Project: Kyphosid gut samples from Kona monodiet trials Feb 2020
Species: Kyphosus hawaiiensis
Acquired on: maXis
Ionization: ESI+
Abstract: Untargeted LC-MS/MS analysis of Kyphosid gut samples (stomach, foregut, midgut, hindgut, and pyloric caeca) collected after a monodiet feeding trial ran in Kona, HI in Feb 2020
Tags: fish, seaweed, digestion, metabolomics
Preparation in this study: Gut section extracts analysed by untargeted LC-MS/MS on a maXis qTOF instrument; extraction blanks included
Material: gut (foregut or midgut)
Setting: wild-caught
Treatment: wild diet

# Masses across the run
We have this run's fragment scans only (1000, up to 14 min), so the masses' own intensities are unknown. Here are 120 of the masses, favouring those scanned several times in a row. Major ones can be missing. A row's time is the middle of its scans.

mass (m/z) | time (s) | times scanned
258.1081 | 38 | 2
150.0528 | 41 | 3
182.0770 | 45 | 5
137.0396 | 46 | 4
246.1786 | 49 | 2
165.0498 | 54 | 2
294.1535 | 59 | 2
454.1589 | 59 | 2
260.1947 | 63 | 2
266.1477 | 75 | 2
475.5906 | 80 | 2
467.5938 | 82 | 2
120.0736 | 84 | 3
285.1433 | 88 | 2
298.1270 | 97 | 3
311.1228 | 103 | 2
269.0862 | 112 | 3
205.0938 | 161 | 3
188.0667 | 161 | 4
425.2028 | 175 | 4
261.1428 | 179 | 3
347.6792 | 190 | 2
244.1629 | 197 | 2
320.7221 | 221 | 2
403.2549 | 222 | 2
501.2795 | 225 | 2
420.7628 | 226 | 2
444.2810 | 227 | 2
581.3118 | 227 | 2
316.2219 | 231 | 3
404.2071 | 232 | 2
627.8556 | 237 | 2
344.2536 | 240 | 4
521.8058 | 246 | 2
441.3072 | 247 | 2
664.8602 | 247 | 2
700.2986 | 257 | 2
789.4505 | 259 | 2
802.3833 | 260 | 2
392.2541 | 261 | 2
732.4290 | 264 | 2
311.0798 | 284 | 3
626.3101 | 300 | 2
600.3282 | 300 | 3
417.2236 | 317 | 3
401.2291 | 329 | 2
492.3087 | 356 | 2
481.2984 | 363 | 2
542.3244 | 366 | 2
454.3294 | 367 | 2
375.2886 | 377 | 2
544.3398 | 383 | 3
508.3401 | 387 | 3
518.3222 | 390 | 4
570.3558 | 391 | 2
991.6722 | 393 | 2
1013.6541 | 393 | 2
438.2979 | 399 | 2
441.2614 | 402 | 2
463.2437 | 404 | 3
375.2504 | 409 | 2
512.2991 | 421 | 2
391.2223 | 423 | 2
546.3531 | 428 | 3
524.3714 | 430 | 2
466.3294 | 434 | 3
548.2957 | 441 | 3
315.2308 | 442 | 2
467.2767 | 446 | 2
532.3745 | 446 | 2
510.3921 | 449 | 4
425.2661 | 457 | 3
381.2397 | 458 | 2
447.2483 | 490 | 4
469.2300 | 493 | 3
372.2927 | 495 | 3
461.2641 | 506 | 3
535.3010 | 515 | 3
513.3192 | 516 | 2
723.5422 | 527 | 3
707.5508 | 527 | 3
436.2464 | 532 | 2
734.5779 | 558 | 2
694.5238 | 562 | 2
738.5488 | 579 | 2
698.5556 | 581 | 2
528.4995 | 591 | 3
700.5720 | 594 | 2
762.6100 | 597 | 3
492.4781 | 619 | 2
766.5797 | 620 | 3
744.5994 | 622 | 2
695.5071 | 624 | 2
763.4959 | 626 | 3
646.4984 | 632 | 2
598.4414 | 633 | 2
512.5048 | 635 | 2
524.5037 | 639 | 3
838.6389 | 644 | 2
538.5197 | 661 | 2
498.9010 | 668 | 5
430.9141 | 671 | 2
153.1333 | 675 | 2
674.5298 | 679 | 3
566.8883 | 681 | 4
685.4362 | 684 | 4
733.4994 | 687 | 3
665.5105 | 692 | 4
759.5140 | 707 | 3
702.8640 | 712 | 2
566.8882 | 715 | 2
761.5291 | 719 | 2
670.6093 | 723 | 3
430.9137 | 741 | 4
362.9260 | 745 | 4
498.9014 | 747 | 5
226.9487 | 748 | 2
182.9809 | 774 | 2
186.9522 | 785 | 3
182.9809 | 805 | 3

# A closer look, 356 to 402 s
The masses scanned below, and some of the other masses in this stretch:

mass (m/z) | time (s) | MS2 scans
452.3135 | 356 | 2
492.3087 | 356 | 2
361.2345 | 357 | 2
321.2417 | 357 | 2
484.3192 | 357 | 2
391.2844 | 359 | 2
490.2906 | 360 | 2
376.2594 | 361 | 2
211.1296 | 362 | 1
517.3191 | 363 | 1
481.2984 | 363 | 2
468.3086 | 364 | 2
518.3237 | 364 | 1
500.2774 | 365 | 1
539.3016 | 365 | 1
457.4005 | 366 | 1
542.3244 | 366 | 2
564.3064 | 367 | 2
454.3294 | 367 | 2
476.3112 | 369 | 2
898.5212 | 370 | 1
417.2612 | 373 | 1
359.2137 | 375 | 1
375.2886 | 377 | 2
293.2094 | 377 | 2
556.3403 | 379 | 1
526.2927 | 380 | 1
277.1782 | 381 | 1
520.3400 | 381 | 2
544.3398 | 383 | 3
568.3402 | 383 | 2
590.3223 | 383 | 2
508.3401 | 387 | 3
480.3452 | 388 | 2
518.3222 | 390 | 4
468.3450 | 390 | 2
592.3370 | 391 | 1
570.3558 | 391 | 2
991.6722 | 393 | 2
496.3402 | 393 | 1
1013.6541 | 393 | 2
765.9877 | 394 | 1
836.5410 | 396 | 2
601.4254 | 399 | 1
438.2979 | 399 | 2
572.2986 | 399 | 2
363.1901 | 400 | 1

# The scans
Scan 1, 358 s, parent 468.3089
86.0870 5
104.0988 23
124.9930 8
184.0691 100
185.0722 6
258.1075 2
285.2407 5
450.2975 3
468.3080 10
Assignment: The ion is C22H47NO7P+. A better scan would help confirm this.

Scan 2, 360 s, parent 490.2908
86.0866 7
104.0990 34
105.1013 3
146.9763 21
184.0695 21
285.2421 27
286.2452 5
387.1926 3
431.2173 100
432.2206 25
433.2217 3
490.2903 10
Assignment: Tentatively the lipid LPC 14:0 (C22H46NO7P, [M+Na]+). Confidence 0.60.
Peaks:
  m/z 285.2421 C17H33O3+
  m/z 431.2173 C19H37NaO7P+ loss of C3H9N
  m/z 490.2903 C22H46NNaO7P+ precursor

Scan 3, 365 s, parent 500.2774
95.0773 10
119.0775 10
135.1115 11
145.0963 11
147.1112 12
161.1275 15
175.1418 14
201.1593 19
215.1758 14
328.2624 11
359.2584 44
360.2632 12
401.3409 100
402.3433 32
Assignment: LPE 20:5, C25H42NO7P, [M+H]+; lysophosphatidylethanolamine by its class-specific fragments. The chain is known only by its carbons and double bonds.
Peaks:
  m/z 328.2624 C22H34NO+
  m/z 359.2584 C23H35O3+

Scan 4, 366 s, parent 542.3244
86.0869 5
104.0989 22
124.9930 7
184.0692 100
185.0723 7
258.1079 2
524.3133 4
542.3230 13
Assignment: The ion is C28H49NO7P+.

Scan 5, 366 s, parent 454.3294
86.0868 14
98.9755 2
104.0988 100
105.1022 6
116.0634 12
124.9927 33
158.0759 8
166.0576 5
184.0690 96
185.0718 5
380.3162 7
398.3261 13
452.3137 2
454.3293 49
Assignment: Best ion formula, uncertain: C22H49NO6P+. Much of the strong signal is not assigned to this ion.

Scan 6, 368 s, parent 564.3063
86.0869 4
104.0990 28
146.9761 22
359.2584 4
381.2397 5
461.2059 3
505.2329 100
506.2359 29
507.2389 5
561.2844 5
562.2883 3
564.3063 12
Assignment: Probably LPC 20:5, C28H48NO7P, as [M+Na]+. Confidence 0.81.
Peaks:
  m/z 505.2329 C25H39NaO7P+ loss of C3H9N
  m/z 564.3063 C28H48NNaO7P+ precursor

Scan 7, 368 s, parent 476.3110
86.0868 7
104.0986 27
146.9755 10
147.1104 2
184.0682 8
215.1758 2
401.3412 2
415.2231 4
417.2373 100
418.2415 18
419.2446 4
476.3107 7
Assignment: Tentatively the lipid LPC O-14:0 (C22H48NO6P, [M+Na]+). Confidence 0.66.
Peaks:
  m/z 417.2373 C19H39NaO6P+ loss of C3H9N
  m/z 476.3107 C22H48NNaO6P+ precursor

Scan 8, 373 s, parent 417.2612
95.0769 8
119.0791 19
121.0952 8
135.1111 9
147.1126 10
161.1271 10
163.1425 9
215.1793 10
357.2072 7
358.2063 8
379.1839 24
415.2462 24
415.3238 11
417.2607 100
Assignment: Best ion formula, uncertain: C23H38NaO5+. A better scan would help confirm this.

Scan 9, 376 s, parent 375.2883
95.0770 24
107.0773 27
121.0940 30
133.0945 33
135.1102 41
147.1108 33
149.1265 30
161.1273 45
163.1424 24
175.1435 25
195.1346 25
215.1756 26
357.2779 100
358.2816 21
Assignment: Best ion formula, uncertain: C24H39O3+. Much of the strong signal is not assigned to this ion.

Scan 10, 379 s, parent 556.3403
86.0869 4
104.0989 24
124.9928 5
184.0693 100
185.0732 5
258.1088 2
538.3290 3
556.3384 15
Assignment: The ion is C29H51NO7P+. A better scan would help confirm this.

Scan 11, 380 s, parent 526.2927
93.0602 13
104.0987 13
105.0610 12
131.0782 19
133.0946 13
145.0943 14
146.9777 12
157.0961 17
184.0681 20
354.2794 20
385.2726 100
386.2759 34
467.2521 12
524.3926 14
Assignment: The ion is C27H45NO7P+.

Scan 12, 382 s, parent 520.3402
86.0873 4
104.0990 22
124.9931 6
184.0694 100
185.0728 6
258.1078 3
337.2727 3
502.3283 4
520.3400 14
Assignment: The ion is C26H51NO7P+. A better scan would help confirm this.

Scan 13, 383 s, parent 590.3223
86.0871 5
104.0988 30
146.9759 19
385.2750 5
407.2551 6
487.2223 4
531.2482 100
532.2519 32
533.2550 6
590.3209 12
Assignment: Tentatively the lipid LPC 22:6 (C30H50NO7P, [M+Na]+). Confidence 0.62.
Peaks:
  m/z 385.2750 C25H37O3+
  m/z 531.2482 C27H41NaO7P+ loss of C3H9N
  m/z 590.3209 C30H50NNaO7P+ precursor

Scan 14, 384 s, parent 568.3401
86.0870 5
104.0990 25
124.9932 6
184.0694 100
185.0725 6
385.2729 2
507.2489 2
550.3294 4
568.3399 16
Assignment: Elutes with scan 13, and together they fit one molecule, C30H50NO7P, as [M+Na]+ there and [M+H]+ here. So this ion is probably C30H51NO7P+.

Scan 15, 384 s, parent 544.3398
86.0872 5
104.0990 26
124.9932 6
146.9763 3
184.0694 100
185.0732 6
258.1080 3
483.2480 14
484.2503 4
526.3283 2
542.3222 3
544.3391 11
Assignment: The ion is C28H51NO7P+. A better scan would help confirm this.

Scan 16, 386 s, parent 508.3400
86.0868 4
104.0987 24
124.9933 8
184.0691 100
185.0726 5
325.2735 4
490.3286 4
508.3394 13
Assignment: The ion is C25H51NO7P+.

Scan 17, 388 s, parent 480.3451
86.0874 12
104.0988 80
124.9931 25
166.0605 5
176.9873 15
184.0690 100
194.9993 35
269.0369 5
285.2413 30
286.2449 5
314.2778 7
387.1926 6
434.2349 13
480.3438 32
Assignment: Best ion formula, uncertain: C24H51NO6P+. Much of the strong signal is not assigned to this ion.

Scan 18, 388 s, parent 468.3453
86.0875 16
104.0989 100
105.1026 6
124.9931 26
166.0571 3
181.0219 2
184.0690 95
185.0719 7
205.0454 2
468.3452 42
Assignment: The ion is C23H51NO6P+. A better scan would help confirm this. Much of the strong signal is not assigned to this ion.

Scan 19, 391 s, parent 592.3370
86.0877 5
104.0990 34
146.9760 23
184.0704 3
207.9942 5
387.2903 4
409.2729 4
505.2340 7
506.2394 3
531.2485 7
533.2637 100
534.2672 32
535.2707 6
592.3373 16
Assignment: Probably LPC 22:5, C30H52NO7P, as [M+Na]+. Confidence 0.80.
Peaks:
  m/z 387.2903 C25H39O3+
  m/z 505.2340 C25H39NaO7P+ loss of C5H13N
  m/z 533.2637 C27H43NaO7P+ loss of C3H9N
  m/z 592.3373 C30H52NNaO7P+ precursor

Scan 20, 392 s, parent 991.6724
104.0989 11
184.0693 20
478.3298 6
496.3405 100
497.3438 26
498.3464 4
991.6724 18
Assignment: The ion is C48H101N2O14P2+. Confidence 0.98. Class: Glycerophospholipids.

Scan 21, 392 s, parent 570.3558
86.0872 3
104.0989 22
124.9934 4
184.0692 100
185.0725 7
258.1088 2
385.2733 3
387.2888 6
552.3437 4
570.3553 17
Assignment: Elutes with scan 19, and the two masses fit one molecule, C30H52NO7P, as [M+Na]+ there and [M+H]+ here. That would make the ion C30H53NO7P+.

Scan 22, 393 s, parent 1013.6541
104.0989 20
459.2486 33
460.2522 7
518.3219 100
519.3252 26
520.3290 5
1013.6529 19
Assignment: The ion is C48H100N2NaO14P2+. Confidence 0.99. Class: Glycerophospholipids.

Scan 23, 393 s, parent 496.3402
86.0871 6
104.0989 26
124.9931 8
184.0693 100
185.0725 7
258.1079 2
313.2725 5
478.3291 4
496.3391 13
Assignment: The ion is C24H51NO7P+. A better scan would help confirm this.

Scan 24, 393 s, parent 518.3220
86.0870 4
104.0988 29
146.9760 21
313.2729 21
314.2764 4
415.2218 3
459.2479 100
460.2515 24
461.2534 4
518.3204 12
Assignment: Tentatively the lipid LPC 16:0 (C24H50NO7P, [M+Na]+). Confidence 0.60.
Peaks:
  m/z 313.2729 C19H37O3+
  m/z 459.2479 C21H41NaO7P+ loss of C3H9N
  m/z 518.3204 C24H50NNaO7P+ precursor

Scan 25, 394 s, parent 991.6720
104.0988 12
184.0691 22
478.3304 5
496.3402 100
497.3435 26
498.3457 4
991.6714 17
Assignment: Appears at about the same time as scan 24, and together they fit one molecule, C24H50NO7P, as [M+Na]+ there and [2M+H]+ here. That would make the ion C48H101N2O14P2+.

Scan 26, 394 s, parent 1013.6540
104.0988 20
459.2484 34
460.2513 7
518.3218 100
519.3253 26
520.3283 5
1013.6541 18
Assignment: Elutes with scan 24, and the two masses fit one molecule, C24H50NO7P, as [M+Na]+ there and [2M+Na]+ here. The ion is then C48H100N2NaO14P2+.

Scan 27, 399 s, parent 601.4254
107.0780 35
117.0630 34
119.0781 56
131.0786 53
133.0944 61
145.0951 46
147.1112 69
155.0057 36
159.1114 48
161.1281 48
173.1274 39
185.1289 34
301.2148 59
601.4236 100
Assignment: The ion is C40H57O4+. A better scan would help confirm this. Much of the strong signal is not assigned to this ion.

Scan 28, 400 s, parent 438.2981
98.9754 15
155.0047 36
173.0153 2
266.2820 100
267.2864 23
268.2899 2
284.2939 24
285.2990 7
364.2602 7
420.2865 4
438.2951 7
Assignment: Best ion formula, uncertain: C21H45NO6P+. Another ion of the same compound would help confirm this.

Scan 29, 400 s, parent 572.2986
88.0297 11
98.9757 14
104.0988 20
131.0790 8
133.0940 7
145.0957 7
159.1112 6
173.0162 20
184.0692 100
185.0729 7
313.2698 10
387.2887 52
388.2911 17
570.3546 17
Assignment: Best ion formula, uncertain: C28H47NO9P+.

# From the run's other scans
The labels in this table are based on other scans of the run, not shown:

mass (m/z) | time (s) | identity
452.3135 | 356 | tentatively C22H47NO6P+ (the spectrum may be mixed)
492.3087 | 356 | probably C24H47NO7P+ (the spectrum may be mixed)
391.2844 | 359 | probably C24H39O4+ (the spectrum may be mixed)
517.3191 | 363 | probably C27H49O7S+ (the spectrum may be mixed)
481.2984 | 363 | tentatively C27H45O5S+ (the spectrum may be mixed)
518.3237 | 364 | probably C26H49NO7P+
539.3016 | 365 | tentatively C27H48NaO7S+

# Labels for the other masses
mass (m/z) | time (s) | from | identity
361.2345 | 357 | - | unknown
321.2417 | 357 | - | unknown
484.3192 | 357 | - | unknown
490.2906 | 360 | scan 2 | tentatively LPC 14:0, C22H46NO7P [M+Na]+
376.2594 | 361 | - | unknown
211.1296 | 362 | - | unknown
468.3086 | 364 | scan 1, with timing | probably [M+H]+ of the molecule that gives 490.2906 (tentatively LPC 14:0)
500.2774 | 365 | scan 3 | LPE 20:5, C25H42NO7P [M+H]+
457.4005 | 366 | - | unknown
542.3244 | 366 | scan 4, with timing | probably [M+H]+ of the molecule that gives 564.3064 (likely LPC 20:5)
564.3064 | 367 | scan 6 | likely LPC 20:5, C28H48NO7P [M+Na]+
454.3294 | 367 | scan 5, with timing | probably [M+H]+ of the molecule that gives 476.3112 (tentatively LPC O-14:0)
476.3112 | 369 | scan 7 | tentatively LPC O-14:0, C22H48NO6P [M+Na]+
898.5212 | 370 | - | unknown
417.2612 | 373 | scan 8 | tentatively C23H38NaO5+
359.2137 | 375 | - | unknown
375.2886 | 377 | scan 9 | tentatively C24H39O3+ (the spectrum may be mixed)
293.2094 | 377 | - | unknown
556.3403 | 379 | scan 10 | probably C29H51NO7P+
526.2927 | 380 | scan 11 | probably C27H45NO7P+
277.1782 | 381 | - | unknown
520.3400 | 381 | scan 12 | probably C26H51NO7P+
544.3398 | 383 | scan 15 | probably C28H51NO7P+
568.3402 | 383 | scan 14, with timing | probably [M+H]+ of the molecule that gives 590.3223 (tentatively LPC 22:6)
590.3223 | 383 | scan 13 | tentatively LPC 22:6, C30H50NO7P [M+Na]+
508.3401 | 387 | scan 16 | probably C25H51NO7P+
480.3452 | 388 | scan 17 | tentatively C24H51NO6P+ (the spectrum may be mixed)
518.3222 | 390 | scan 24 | tentatively LPC 16:0, C24H50NO7P [M+Na]+
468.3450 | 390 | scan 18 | probably C23H51NO6P+ (the spectrum may be mixed)
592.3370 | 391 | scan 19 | likely LPC 22:5, C30H52NO7P [M+Na]+
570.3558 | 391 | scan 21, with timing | probably [M+H]+ of the molecule that gives 592.3370 (likely LPC 22:5)
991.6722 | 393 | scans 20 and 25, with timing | probably [2M+H]+ of the molecule that gives 518.3222 (tentatively LPC 16:0)
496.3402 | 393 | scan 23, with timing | probably [M+H]+ of the molecule that gives 518.3222 (tentatively LPC 16:0)
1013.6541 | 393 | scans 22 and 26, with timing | probably [2M+Na]+ of the molecule that gives 518.3222 (tentatively LPC 16:0)
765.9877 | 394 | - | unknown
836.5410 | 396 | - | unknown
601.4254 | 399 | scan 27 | probably C40H57O4+ (the spectrum may be mixed)
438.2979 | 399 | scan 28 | tentatively C21H45NO6P+
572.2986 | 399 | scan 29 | tentatively C28H47NO9P+
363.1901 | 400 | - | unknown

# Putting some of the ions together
- At 360 s, 2 masses probably come from one molecule, tentatively LPC 14:0 (C22H46NO7P): 490.2906 [M+Na]+ and 468.3086 [M+H]+.
- At 367 s, 2 masses probably come from one molecule, likely LPC 20:5 (C28H48NO7P): 564.3064 [M+Na]+ and 542.3244 [M+H]+.
- At 369 s, 2 masses probably come from one molecule, tentatively LPC O-14:0 (C22H48NO6P): 476.3112 [M+Na]+ and 454.3294 [M+H]+.
- At 383 s, 2 masses probably come from one molecule, tentatively LPC 22:6 (C30H50NO7P): 590.3223 [M+Na]+ and 568.3402 [M+H]+.
- At 390 s, 4 masses probably come from one molecule, tentatively LPC 16:0 (C24H50NO7P): 518.3222 [M+Na]+, 496.3402 [M+H]+, 991.6722 [2M+H]+ and 1013.6541 [2M+Na]+.
- At 391 s, 2 masses probably come from one molecule, likely LPC 22:5 (C30H52NO7P): 592.3370 [M+Na]+ and 570.3558 [M+H]+.